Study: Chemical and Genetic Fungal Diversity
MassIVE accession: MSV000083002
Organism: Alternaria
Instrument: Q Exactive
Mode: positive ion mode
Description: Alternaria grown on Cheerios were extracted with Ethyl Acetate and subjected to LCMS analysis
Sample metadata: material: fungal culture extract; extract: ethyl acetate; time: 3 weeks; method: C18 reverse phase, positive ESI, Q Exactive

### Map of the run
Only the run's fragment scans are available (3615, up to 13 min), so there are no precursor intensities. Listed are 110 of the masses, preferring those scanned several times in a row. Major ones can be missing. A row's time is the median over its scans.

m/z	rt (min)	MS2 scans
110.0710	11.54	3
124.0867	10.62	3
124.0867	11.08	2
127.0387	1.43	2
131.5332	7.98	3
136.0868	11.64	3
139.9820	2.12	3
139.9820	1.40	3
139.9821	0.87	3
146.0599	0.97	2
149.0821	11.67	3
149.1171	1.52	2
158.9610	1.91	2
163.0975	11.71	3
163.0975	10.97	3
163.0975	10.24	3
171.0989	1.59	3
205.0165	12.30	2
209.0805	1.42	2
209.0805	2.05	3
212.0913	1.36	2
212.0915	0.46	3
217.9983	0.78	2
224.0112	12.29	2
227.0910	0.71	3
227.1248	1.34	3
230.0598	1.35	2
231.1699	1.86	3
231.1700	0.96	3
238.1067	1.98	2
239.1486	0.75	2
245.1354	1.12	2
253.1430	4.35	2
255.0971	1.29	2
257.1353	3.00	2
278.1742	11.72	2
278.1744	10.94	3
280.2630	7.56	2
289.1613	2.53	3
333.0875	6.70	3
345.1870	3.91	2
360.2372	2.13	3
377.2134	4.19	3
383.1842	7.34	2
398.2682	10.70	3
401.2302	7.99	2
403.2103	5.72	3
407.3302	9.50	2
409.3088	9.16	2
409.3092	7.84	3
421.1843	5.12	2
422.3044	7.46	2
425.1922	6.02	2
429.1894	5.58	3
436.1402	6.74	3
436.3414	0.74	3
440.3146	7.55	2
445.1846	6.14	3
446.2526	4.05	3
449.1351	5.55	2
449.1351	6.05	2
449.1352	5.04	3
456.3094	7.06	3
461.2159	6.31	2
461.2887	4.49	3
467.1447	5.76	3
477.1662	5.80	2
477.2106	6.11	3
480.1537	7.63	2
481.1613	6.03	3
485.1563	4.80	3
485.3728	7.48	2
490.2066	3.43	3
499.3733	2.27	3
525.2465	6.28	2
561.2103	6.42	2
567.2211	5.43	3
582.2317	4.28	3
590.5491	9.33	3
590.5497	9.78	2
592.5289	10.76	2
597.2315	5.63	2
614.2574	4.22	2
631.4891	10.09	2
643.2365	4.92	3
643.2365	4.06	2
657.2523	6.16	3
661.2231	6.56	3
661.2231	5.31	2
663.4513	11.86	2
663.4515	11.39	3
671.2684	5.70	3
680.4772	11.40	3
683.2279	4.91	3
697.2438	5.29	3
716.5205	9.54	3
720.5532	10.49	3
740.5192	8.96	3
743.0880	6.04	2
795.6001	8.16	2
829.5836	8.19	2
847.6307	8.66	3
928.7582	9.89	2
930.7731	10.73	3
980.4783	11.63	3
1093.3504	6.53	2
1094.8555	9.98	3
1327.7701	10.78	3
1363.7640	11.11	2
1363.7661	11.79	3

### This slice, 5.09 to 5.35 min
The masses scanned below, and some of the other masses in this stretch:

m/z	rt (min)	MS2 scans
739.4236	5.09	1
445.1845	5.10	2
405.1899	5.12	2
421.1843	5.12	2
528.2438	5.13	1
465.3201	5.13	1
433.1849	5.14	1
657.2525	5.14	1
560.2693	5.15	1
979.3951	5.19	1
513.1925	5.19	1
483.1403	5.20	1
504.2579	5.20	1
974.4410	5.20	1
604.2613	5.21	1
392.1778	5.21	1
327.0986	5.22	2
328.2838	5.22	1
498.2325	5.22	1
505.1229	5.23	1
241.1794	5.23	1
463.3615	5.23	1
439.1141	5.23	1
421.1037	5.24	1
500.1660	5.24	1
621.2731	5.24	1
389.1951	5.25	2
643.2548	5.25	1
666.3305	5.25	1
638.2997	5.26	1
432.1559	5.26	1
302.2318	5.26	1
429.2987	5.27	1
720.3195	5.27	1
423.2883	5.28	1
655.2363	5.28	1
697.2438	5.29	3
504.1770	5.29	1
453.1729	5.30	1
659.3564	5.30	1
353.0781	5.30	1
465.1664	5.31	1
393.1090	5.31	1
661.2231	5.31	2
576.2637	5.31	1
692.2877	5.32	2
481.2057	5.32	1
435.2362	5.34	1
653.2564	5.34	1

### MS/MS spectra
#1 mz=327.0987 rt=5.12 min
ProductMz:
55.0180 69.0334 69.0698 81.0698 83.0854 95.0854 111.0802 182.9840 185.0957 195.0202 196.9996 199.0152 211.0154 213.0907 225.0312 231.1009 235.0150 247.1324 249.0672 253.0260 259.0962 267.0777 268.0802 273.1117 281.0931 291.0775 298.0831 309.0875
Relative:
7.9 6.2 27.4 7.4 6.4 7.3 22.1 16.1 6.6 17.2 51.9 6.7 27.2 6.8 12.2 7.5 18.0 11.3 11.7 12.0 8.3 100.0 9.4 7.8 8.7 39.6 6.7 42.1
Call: Ion C16H20ClO5+, likely [M+H]+ of C16H19ClO5; structure open.
Peak assignments: 55.0180 = C3H3O+; 69.0334 = C4H5O+; 69.0698 = C5H9+; 81.0698 = C6H9+; 83.0854 = C6H11+; 95.0854 = C7H11+; 111.0802 = C7H11O+; 182.9840 = C8H4ClO3+; 185.0957 = C13H13O+; 195.0202 = C10H8ClO2+; 196.9996 = C9H6ClO3+; 199.0152 = C9H8ClO3+; 211.0154 = C10H8ClO3+; 213.0907 = C14H13O2+; 225.0312 = C11H10ClO3+; 231.1009 = C14H15O3+ (loss of C2H5ClO2); 247.1324 = C15H19O3+ (loss of CHClO2); 249.0672 = C14H14ClO2+ (loss of C2H6O3); 253.0260 = C12H10ClO4+ (loss of C4H10O); 259.0962 = C15H15O4+; 267.0777 = C14H16ClO3+ (loss of C2H4O2); 273.1117 = C16H17O4+; 281.0931 = C15H18ClO3+ (loss of CH2O2); 291.0775 = C16H16ClO3+ (loss of 2 H2O); 309.0875 = C16H18ClO4+ (loss of H2O)

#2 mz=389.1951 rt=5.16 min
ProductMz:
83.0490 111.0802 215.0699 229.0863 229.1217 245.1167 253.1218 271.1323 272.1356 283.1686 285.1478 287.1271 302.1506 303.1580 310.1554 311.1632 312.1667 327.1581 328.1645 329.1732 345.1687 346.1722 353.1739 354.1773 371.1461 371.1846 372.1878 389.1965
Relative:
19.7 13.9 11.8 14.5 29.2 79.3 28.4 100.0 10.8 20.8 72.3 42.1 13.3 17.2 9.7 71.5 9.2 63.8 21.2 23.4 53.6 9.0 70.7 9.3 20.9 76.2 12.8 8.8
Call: Composition C22H29O6+; not identified further.
Peak assignments: 83.0490 = C5H7O+; 111.0802 = C7H11O+; 215.0699 = C13H11O3+; 229.0863 = C14H13O3+; 229.1217 = C15H17O2+; 245.1167 = C15H17O3+; 253.1218 = C17H17O2+; 271.1323 = C17H19O3+; 283.1686 = C19H23O2+; 285.1478 = C18H21O3+; 287.1271 = C17H19O4+; 302.1506 = C18H22O4+•; 303.1580 = C18H23O4+ (loss of C4H6O2); 311.1632 = C20H23O3+ (loss of C2H6O3); 327.1581 = C20H23O4+ (loss of C2H6O2); 329.1732 = C20H25O4+ (loss of C2H4O2); 345.1687 = C20H25O5+ (loss of C2H4O); 353.1739 = C22H25O4+ (loss of 2 H2O); 371.1846 = C22H27O5+ (loss of H2O); 389.1965 = C22H29O6+ precursor

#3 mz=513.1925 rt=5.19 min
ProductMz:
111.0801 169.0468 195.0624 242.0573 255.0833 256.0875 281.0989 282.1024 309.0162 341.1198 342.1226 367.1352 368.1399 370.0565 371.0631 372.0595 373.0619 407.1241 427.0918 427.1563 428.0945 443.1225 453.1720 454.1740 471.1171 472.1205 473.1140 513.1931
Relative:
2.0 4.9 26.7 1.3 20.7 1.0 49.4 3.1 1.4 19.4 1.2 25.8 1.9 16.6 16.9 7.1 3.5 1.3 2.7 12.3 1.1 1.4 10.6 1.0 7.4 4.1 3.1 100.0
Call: Ion C22H34NaO12+, likely [M+Na]+ of C22H34O12; structure open.
Peak assignments: 111.0801 = C7H11O+; 169.0468 = C6H10NaO4+; 195.0624 = C8H12NaO4+; 255.0833 = C10H16NaO6+; 281.0989 = C12H18NaO6+; 341.1198 = C14H22NaO8+; 367.1352 = C16H24NaO8+; 427.1563 = C18H28NaO10+ (loss of C4H6O2); 453.1720 = C20H30NaO10+ (loss of C2H4O2); 513.1931 = C22H34NaO12+ precursor
Possible structures for C22H34O12 [M+Na]+ (probability): CC(=O)OC(C)CC(=O)OC(C)CC(=O)OC(C)CC(=O)OC(C)CC(=O)OC(C)CC(=O)O (in silico) (0.12); none of these (0.88)

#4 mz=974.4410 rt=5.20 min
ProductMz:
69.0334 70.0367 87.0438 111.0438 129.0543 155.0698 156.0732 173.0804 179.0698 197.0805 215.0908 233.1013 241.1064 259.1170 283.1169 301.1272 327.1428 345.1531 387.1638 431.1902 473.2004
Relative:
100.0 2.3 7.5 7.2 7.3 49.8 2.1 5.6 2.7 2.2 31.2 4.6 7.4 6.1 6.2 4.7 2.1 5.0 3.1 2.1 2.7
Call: Low-mass fragments fit 155.0698 C8H11O3+, 129.0543 C6H9O3+, 111.0438 C6H7O2+, 87.0438 C4H7O2+, 69.0334 C4H5O+. No formula scored well. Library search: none.

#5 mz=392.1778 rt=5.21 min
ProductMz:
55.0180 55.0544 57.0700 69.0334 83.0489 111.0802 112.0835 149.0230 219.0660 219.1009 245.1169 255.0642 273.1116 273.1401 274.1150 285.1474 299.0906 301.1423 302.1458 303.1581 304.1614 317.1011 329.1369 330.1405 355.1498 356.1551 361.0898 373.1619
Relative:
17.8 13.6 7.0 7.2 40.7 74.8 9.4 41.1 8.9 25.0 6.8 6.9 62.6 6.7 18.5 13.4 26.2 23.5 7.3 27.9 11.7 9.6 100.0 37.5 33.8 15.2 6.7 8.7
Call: Low-mass fragments fit 111.0802 C7H11O+, 83.0489 C5H7O+, 69.0334 C4H5O+, 57.0700 C4H9+, 55.0544 C4H7+, 55.0180 C3H3O+. No formula scored well. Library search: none.

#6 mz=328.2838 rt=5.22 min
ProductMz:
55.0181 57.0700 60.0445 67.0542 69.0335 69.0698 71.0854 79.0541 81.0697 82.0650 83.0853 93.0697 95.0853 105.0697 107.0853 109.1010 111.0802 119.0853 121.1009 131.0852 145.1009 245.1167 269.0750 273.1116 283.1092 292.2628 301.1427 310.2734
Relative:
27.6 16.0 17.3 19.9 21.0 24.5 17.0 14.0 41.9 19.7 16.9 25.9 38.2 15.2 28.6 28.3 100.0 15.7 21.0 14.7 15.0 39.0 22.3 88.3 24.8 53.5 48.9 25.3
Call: Ion C19H38NO3+, likely [M+H]+ of C19H37NO3; structure open.
Peak assignments: 55.0181 = C3H3O+; 57.0700 = C4H9+; 60.0445 = C2H6NO+; 67.0542 = C5H7+; 69.0335 = C4H5O+; 69.0698 = C5H9+; 71.0854 = C5H11+; 79.0541 = C6H7+; 81.0697 = C6H9+; 82.0650 = C5H8N+; 83.0853 = C6H11+; 93.0697 = C7H9+; 95.0853 = C7H11+; 105.0697 = C8H9+; 107.0853 = C8H11+; 109.1010 = C8H13+; 111.0802 = C7H11O+; 119.0853 = C9H11+; 121.1009 = C9H13+; 131.0852 = C10H11+; 145.1009 = C11H13+; 292.2628 = C19H34NO+ (loss of 2 H2O); 310.2734 = C19H36NO2+ (loss of H2O)

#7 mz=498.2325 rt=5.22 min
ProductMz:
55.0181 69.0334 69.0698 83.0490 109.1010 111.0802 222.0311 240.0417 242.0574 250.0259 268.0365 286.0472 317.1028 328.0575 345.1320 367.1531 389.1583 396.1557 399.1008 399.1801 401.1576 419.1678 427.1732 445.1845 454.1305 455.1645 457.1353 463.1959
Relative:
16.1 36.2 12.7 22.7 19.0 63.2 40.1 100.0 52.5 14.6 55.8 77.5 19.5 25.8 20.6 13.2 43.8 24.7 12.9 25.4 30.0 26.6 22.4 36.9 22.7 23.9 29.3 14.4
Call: Tentative composition C24H36NO10+.
Peak assignments: 55.0181 = C3H3O+; 69.0334 = C4H5O+; 69.0698 = C5H9+; 83.0490 = C5H7O+; 109.1010 = C8H13+; 111.0802 = C7H11O+; 240.0417 = C14H8O4+•; 242.0574 = C14H10O4+•; 268.0365 = C15H8O5+•; 367.1531 = C22H23O5+; 389.1583 = C21H25O7+; 396.1557 = C23H24O6+•; 399.1801 = C23H27O6+; 401.1576 = C22H25O7+; 419.1678 = C22H27O8+; 427.1732 = C24H27O7+; 445.1845 = C24H29O8+ (loss of 2 H2O + NH3); 463.1959 = C24H31O9+ (loss of H2O + NH3)

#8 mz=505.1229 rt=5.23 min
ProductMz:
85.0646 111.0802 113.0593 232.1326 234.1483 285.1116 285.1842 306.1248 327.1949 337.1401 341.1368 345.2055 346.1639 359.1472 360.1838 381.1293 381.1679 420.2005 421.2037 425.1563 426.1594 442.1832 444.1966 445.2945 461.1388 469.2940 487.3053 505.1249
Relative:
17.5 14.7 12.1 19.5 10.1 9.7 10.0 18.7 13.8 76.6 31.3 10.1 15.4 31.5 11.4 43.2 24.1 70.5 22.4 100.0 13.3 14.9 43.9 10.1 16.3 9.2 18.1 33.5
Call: Mass differences fit HPO3 to 425.1563. Low-mass fragments fit 113.0593 C6H9O2+, 111.0802 C7H11O+, 85.0646 C5H9O+. No formula scored well. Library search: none.

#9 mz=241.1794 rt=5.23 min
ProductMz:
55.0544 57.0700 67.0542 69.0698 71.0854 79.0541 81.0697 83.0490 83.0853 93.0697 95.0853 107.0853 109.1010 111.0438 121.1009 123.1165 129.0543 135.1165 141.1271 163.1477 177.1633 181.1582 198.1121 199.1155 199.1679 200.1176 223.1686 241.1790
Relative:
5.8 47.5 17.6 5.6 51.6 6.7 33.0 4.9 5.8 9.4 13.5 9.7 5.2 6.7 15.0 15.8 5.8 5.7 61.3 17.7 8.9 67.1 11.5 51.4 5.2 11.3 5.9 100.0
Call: Composition C14H25O3+; not identified further.
Peak assignments: 55.0544 = C4H7+; 57.0700 = C4H9+; 67.0542 = C5H7+; 69.0698 = C5H9+; 71.0854 = C5H11+; 79.0541 = C6H7+; 81.0697 = C6H9+; 83.0490 = C5H7O+; 83.0853 = C6H11+; 93.0697 = C7H9+; 95.0853 = C7H11+; 107.0853 = C8H11+; 109.1010 = C8H13+; 111.0438 = C6H7O2+; 121.1009 = C9H13+; 123.1165 = C9H15+; 129.0543 = C6H9O3+; 135.1165 = C10H15+; 141.1271 = C9H17O+; 163.1477 = C12H19+ (loss of C2H6O3); 177.1633 = C13H21+ (loss of CH2O2 + H2O); 181.1582 = C12H21O+ (loss of C2H4O2); 223.1686 = C14H23O2+ (loss of H2O); 241.1790 = C14H25O3+ precursor

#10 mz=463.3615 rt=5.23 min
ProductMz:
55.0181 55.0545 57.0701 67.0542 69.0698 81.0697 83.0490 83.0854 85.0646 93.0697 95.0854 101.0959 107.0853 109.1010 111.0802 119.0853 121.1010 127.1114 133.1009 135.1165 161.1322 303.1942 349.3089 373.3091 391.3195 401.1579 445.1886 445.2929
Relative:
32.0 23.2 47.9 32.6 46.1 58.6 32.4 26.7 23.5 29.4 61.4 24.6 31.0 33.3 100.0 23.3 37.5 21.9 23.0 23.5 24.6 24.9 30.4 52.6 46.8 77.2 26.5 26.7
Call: Ion C25H51O7+, likely [M+H]+ of C25H50O7; structure open.
Peak assignments: 55.0181 = C3H3O+; 55.0545 = C4H7+; 57.0701 = C4H9+; 67.0542 = C5H7+; 69.0698 = C5H9+; 81.0697 = C6H9+; 83.0490 = C5H7O+; 83.0854 = C6H11+; 85.0646 = C5H9O+; 93.0697 = C7H9+; 95.0854 = C7H11+; 101.0959 = C6H13O+; 107.0853 = C8H11+; 109.1010 = C8H13+; 111.0802 = C7H11O+; 119.0853 = C9H11+; 121.1010 = C9H13+; 127.1114 = C8H15O+; 133.1009 = C10H13+; 135.1165 = C10H15+; 161.1322 = C12H17+; 349.3089 = C23H41O2+; 373.3091 = C25H41O2+; 391.3195 = C25H43O3+

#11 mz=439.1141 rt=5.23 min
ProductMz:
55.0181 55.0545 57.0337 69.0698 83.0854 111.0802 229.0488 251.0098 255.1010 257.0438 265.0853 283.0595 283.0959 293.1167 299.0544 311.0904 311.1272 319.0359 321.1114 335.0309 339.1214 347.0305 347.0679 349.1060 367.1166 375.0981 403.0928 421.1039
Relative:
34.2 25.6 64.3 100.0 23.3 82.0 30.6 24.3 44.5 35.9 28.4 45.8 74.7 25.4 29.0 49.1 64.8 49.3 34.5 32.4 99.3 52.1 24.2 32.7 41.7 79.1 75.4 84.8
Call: Ion C21H24ClO8+, likely [M+H]+ of C21H23ClO8; structure open.
Peak assignments: 55.0181 = C3H3O+; 55.0545 = C4H7+; 57.0337 = C3H5O+; 69.0698 = C5H9+; 83.0854 = C6H11+; 111.0802 = C7H11O+; 229.0488 = C13H9O4+; 251.0098 = C12H8ClO4+; 255.1010 = C16H15O3+; 257.0438 = C14H9O5+; 283.0959 = C17H15O4+; 293.1167 = C19H17O3+; 311.0904 = C18H15O5+; 311.1272 = C19H19O4+; 319.0359 = C16H12ClO5+; 321.1114 = C20H17O4+; 335.0309 = C16H12ClO6+; 339.1214 = C20H19O5+; 347.0679 = C18H16ClO5+ (loss of C3H8O3); 349.1060 = C21H17O5+; 367.1166 = C21H19O6+; 375.0981 = C20H20ClO5+ (loss of CH2O2 + H2O); 403.0928 = C21H20ClO6+ (loss of 2 H2O); 421.1039 = C21H22ClO7+ (loss of H2O)

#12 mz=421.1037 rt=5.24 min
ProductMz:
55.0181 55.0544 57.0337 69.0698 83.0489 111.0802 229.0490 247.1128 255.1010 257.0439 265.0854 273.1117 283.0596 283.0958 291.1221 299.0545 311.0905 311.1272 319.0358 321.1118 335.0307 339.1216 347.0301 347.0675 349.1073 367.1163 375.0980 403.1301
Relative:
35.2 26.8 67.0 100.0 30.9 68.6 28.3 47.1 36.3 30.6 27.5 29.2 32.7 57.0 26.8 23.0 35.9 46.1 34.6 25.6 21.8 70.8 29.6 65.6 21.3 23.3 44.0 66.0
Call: Appears at about the same time as scan 11, and the two masses fit one molecule, C21H23ClO8, as [M+H]+ there and [M+H-H2O]+ here. So this ion is probably C21H22ClO7+.
Peak assignments: 55.0181 = C3H3O+; 55.0544 = C4H7+; 57.0337 = C3H5O+; 69.0698 = C5H9+; 83.0489 = C5H7O+; 111.0802 = C7H11O+; 229.0490 = C13H9O4+; 255.1010 = C16H15O3+; 257.0439 = C14H9O5+; 265.0854 = C17H13O3+; 273.1117 = C16H17O4+; 283.0596 = C16H11O5+; 283.0958 = C17H15O4+; 291.1221 = C16H19O5+; 299.0545 = C16H11O6+; 311.0905 = C18H15O5+; 311.1272 = C19H19O4+; 319.0358 = C16H12ClO5+; 321.1118 = C20H17O4+; 335.0307 = C16H12ClO6+ (loss of C5H10O); 339.1216 = C20H19O5+ (loss of CH3ClO2); 347.0301 = C17H12ClO6+ (loss of C4H10O); 347.0675 = C18H16ClO5+ (loss of C3H6O2); 349.1073 = C21H17O5+; 367.1163 = C21H19O6+; 375.0980 = C20H20ClO5+ (loss of CH2O2)

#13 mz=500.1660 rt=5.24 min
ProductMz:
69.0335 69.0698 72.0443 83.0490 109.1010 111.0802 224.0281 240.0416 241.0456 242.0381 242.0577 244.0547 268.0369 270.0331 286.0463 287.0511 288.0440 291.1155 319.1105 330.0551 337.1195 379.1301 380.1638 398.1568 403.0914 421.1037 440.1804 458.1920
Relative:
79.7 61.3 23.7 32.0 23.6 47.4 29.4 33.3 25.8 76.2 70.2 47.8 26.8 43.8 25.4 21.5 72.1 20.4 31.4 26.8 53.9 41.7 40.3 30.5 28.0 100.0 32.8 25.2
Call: Low-mass fragments fit 111.0802 C7H11O+, 109.1010 C8H13+, 83.0490 C5H7O+, 72.0443 C3H6NO+, 69.0698 C5H9+, 69.0335 C4H5O+. No formula scored well. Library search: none.

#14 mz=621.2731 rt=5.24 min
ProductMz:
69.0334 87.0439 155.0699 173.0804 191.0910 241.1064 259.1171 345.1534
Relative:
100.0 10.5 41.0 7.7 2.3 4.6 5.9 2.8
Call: [M+H]+ of C28H44O15, probably CC(O)CC(=O)OC(C)CC(=O)OC(C)CC(=O)OC(C)CC(=O)OC(C)CC(=O)OC(C)CC(=O)OC(C)CC(=O)O.
Peak assignments: 69.0334 = C4H5O+; 87.0439 = C4H7O2+; 155.0699 = C8H11O3+; 173.0804 = C8H13O4+; 241.1064 = C12H17O5+; 259.1171 = C12H19O6+
Possible structures for C28H44O15 [M+H]+ (probability): CC(O)CC(=O)OC(C)CC(=O)OC(C)CC(=O)OC(C)CC(=O)OC(C)CC(=O)OC(C)CC(=O)OC(C)CC(=O)O (0.75); none of these (0.25)

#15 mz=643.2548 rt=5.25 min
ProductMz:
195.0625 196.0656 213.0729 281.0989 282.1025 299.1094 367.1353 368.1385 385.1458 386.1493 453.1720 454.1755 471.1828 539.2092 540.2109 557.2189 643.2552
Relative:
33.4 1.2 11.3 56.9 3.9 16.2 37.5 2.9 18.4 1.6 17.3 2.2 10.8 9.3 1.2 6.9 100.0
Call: Elutes with scan 14, and the two masses fit one molecule, C28H44O15, as [M+H]+ there and [M+Na]+ here. [M+Na]+ of C28H44O15, probably CC(O)CC(=O)OC(C)CC(=O)OC(C)CC(=O)OC(C)CC(=O)OC(C)CC(=O)OC(C)CC(=O)OC(C)CC(=O)O. Class: Carboxylic acids and derivatives.
Peak assignments: 195.0625 = C8H12NaO4+; 213.0729 = C8H14NaO5+; 281.0989 = C12H18NaO6+; 299.1094 = C12H20NaO7+; 367.1353 = C16H24NaO8+; 385.1458 = C16H26NaO9+; 453.1720 = C20H30NaO10+; 471.1828 = C20H32NaO11+; 557.2189 = C24H38NaO13+ (loss of C4H6O2); 643.2552 = C28H44NaO15+ precursor
Possible structures for C28H44O15 [M+Na]+ (probability): CC(O)CC(=O)OC(C)CC(=O)OC(C)CC(=O)OC(C)CC(=O)OC(C)CC(=O)OC(C)CC(=O)OC(C)CC(=O)O (0.80); none of these (0.20)

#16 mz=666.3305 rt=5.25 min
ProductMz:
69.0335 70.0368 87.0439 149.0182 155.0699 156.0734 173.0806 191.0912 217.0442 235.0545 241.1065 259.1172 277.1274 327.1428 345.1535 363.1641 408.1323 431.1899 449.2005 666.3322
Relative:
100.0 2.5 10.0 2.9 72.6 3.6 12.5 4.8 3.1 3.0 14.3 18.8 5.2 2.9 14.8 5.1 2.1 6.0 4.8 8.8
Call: Ion C30H52NO15+, likely [M+NH4]+ of C30H48O15; structure open. Class: Carboxylic acids and derivatives.
Peak assignments: 69.0335 = C4H5O+; 87.0439 = C4H7O2+; 155.0699 = C8H11O3+; 173.0806 = C8H13O4+; 191.0912 = C8H15O5+; 241.1065 = C12H17O5+; 259.1172 = C12H19O6+; 277.1274 = C12H21O7+; 345.1535 = C16H25O8+; 363.1641 = C16H27O9+; 431.1899 = C20H31O10+; 449.2005 = C20H33O11+; 666.3322 = C30H52NO15+ precursor
Possible structures for C30H48O15 [M+NH4]+ (probability): CCOC(=O)CC(C)OC(=O)CC(C)OC(=O)CC(C)OC(=O)CC(C)OC(=O)CC(C)OC(=O)CC(C)OC(=O)CC(C)O (in silico) (0.22); none of these (0.78)

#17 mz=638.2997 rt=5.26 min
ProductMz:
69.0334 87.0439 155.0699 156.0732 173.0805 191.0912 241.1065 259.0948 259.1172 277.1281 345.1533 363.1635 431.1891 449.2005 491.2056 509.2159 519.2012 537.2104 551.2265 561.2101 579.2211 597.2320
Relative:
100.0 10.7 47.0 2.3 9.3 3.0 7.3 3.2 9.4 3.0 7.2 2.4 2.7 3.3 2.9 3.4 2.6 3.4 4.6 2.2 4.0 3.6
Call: Appears at about the same time as scan 14, and the two masses fit one molecule, C28H44O15, as [M+H]+ there and [M+NH4]+ here. [M+NH4]+ of C28H44O15, probably CC(O)CC(=O)OC(C)CC(=O)OC(C)CC(=O)OC(C)CC(=O)OC(C)CC(=O)OC(C)CC(=O)OC(C)CC(=O)O. Class: Carboxylic acids and derivatives.
Peak assignments: 69.0334 = C4H5O+; 87.0439 = C4H7O2+; 155.0699 = C8H11O3+; 173.0805 = C8H13O4+; 241.1065 = C12H17O5+; 259.1172 = C12H19O6+; 345.1533 = C16H25O8+
Possible structures for C28H44O15 [M+NH4]+ (probability): CC(O)CC(=O)OC(C)CC(=O)OC(C)CC(=O)OC(C)CC(=O)OC(C)CC(=O)OC(C)CC(=O)OC(C)CC(=O)O (0.76); none of these (0.24)

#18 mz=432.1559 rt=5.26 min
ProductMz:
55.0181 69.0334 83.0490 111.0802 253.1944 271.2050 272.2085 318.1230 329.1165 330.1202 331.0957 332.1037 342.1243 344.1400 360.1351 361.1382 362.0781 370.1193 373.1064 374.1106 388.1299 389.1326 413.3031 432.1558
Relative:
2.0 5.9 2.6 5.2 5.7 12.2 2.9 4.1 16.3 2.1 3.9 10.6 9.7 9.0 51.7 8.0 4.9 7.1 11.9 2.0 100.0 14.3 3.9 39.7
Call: Low-mass fragments fit 111.0802 C7H11O+, 69.0334 C4H5O+. Tentative formulas, best first: C23H27ClNO5+ 0.18. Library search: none.

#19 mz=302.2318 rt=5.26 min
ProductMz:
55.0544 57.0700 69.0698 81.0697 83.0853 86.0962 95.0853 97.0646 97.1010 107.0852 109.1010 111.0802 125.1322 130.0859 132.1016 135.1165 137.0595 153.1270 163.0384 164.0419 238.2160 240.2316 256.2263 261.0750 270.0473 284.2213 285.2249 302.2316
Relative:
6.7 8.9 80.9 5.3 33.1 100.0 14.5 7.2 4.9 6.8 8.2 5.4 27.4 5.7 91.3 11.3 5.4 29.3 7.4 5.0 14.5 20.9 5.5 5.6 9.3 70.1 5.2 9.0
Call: Ion C16H32NO4+, likely [M+H]+ of C16H31NO4; structure open. Class: Carboxylic acids and derivatives.
Peak assignments: 55.0544 = C4H7+; 57.0700 = C4H9+; 69.0698 = C5H9+; 81.0697 = C6H9+; 83.0853 = C6H11+; 86.0962 = C5H12N+; 95.0853 = C7H11+; 97.0646 = C6H9O+; 97.1010 = C7H13+; 107.0852 = C8H11+; 109.1010 = C8H13+; 111.0802 = C7H11O+; 125.1322 = C9H17+; 130.0859 = C6H12NO2+; 132.1016 = C6H14NO2+; 135.1165 = C10H15+; 137.0595 = C8H9O2+; 153.1270 = C10H17O+; 238.2160 = C15H28NO+ (loss of CH2O2 + H2O); 240.2316 = C15H30NO+ (loss of CH2O3); 256.2263 = C15H30NO2+ (loss of CH2O2); 284.2213 = C16H30NO3+ (loss of H2O); 302.2316 = C16H32NO4+ precursor

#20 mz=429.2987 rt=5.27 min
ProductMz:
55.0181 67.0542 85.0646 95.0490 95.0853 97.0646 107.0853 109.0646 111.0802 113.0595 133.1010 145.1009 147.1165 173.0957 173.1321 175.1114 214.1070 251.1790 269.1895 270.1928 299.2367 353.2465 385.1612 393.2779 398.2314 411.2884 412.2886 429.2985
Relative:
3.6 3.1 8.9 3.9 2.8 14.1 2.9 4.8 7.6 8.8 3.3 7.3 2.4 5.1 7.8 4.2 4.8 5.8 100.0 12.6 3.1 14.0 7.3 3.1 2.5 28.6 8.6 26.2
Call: Composition C27H41O4+; not identified further. Class: Steroids and steroid derivatives.
Peak assignments: 85.0646 = C5H9O+; 97.0646 = C6H9O+; 109.0646 = C7H9O+; 111.0802 = C7H11O+; 113.0595 = C6H9O2+; 145.1009 = C11H13+; 173.0957 = C12H13O+; 173.1321 = C13H17+; 175.1114 = C12H15O+; 251.1790 = C19H23+; 269.1895 = C19H25O+; 353.2465 = C24H33O2+ (loss of C3H8O2); 411.2884 = C27H39O3+ (loss of H2O); 429.2985 = C27H41O4+ precursor

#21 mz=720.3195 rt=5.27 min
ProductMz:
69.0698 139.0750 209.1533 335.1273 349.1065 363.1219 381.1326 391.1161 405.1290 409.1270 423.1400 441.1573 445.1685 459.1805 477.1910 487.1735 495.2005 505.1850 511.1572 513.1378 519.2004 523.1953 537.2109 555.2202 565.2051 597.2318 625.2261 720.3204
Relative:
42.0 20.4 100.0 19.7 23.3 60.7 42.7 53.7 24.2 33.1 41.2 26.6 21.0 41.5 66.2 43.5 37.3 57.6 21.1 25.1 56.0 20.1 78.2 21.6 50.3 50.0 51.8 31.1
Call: Low-mass fragments fit 69.0698 C5H9+. No formula scored well. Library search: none.

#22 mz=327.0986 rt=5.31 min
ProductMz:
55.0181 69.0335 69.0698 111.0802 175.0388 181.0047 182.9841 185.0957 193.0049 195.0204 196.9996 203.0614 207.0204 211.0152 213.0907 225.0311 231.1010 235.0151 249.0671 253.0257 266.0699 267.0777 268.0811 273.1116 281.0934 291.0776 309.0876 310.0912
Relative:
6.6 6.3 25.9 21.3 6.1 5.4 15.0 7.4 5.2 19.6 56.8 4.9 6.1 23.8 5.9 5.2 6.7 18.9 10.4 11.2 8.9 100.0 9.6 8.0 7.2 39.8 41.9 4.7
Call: Ion C16H20ClO5+, likely [M+H]+ of C16H19ClO5; structure open.
Peak assignments: 55.0181 = C3H3O+; 69.0335 = C4H5O+; 69.0698 = C5H9+; 111.0802 = C7H11O+; 175.0388 = C10H7O3+; 181.0047 = C9H6ClO2+; 182.9841 = C8H4ClO3+; 185.0957 = C13H13O+; 193.0049 = C10H6ClO2+; 195.0204 = C10H8ClO2+; 196.9996 = C9H6ClO3+; 203.0614 = C13H12Cl+; 207.0204 = C11H8ClO2+; 211.0152 = C10H8ClO3+; 213.0907 = C14H13O2+; 225.0311 = C11H10ClO3+; 231.1010 = C14H15O3+ (loss of C2H5ClO2); 249.0671 = C14H14ClO2+ (loss of C2H6O3); 253.0257 = C12H10ClO4+ (loss of C4H10O); 267.0777 = C14H16ClO3+ (loss of C2H4O2); 273.1116 = C16H17O4+; 281.0934 = C15H18ClO3+ (loss of CH2O2); 291.0776 = C16H16ClO3+ (loss of 2 H2O); 309.0876 = C16H18ClO4+ (loss of H2O)

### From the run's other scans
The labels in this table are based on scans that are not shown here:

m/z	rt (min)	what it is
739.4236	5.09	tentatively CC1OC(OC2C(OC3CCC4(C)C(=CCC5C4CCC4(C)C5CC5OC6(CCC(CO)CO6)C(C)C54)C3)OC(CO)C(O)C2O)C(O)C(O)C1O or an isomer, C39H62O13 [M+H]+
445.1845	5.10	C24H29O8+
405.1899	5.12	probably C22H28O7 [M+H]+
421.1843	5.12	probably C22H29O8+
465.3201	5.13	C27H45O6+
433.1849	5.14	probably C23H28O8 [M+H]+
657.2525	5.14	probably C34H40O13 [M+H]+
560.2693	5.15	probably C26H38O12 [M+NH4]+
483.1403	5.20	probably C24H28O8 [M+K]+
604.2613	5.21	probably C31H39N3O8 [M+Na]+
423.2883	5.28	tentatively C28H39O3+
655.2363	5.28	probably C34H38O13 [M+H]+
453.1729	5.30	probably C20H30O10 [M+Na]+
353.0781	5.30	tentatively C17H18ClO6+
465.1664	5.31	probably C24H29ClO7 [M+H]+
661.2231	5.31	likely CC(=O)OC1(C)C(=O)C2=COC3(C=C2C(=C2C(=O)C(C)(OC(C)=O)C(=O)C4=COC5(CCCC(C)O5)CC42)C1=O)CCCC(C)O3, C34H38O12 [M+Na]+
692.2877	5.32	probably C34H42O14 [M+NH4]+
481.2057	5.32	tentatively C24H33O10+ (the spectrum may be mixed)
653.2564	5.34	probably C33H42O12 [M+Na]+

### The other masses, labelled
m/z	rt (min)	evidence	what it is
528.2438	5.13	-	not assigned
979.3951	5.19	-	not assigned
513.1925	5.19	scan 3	probably C22H34O12 [M+Na]+
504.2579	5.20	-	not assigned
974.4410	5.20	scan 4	not assigned
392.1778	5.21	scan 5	not assigned
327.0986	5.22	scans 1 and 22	probably C16H19ClO5 [M+H]+
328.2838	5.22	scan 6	probably C19H37NO3 [M+H]+
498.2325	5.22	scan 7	tentatively C24H36NO10+
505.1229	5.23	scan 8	not assigned
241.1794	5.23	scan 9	C14H25O3+
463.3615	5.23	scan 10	probably C25H50O7 [M+H]+
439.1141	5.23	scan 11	probably C21H23ClO8 [M+H]+
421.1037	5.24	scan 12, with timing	probably [M+H-H2O]+ of the molecule that gives 439.1141 (C21H23ClO8)
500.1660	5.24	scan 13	not assigned
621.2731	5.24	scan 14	likely CC(O)CC(=O)OC(C)CC(=O)OC(C)CC(=O)OC(C)CC(=O)OC(C)CC(=O)OC(C)CC(=O)OC(C)CC(=O)O, C28H44O15 [M+H]+, usually a lab contaminant
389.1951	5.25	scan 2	C22H29O6+
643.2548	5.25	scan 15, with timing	probably [M+Na]+ of the molecule that gives 621.2731 (C28H44O15), usually a lab contaminant
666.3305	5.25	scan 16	probably C30H48O15 [M+NH4]+
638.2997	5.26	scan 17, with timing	probably [M+NH4]+ of the molecule that gives 621.2731 (C28H44O15), usually a lab contaminant
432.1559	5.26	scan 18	not assigned
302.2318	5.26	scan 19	probably C16H31NO4 [M+H]+
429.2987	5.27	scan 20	C27H41O4+
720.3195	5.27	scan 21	not assigned
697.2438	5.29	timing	probably [M+Na]+ of the molecule that gives 692.2877 (C34H42O14)
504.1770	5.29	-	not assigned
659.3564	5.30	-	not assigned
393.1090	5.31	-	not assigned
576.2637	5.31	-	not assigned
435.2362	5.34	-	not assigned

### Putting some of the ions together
- At 5.23 min, 2 masses probably come from one molecule, C21H23ClO8: 439.1141 [M+H]+ and 421.1037 [M+H-H2O]+.
- At 5.24 min, 3 masses probably come from one molecule, likely CC(O)CC(=O)OC(C)CC(=O)OC(C)CC(=O)OC(C)CC(=O)OC(C)CC(=O)OC(C)CC(=O)OC(C)CC(=O)O (C28H44O15), usually a lab contaminant: 621.2731 [M+H]+, 643.2548 [M+Na]+ and 638.2997 [M+NH4]+.
- At 5.32 min, 2 masses probably come from one molecule, C34H42O14: 692.2877 [M+NH4]+ and 697.2438 [M+Na]+.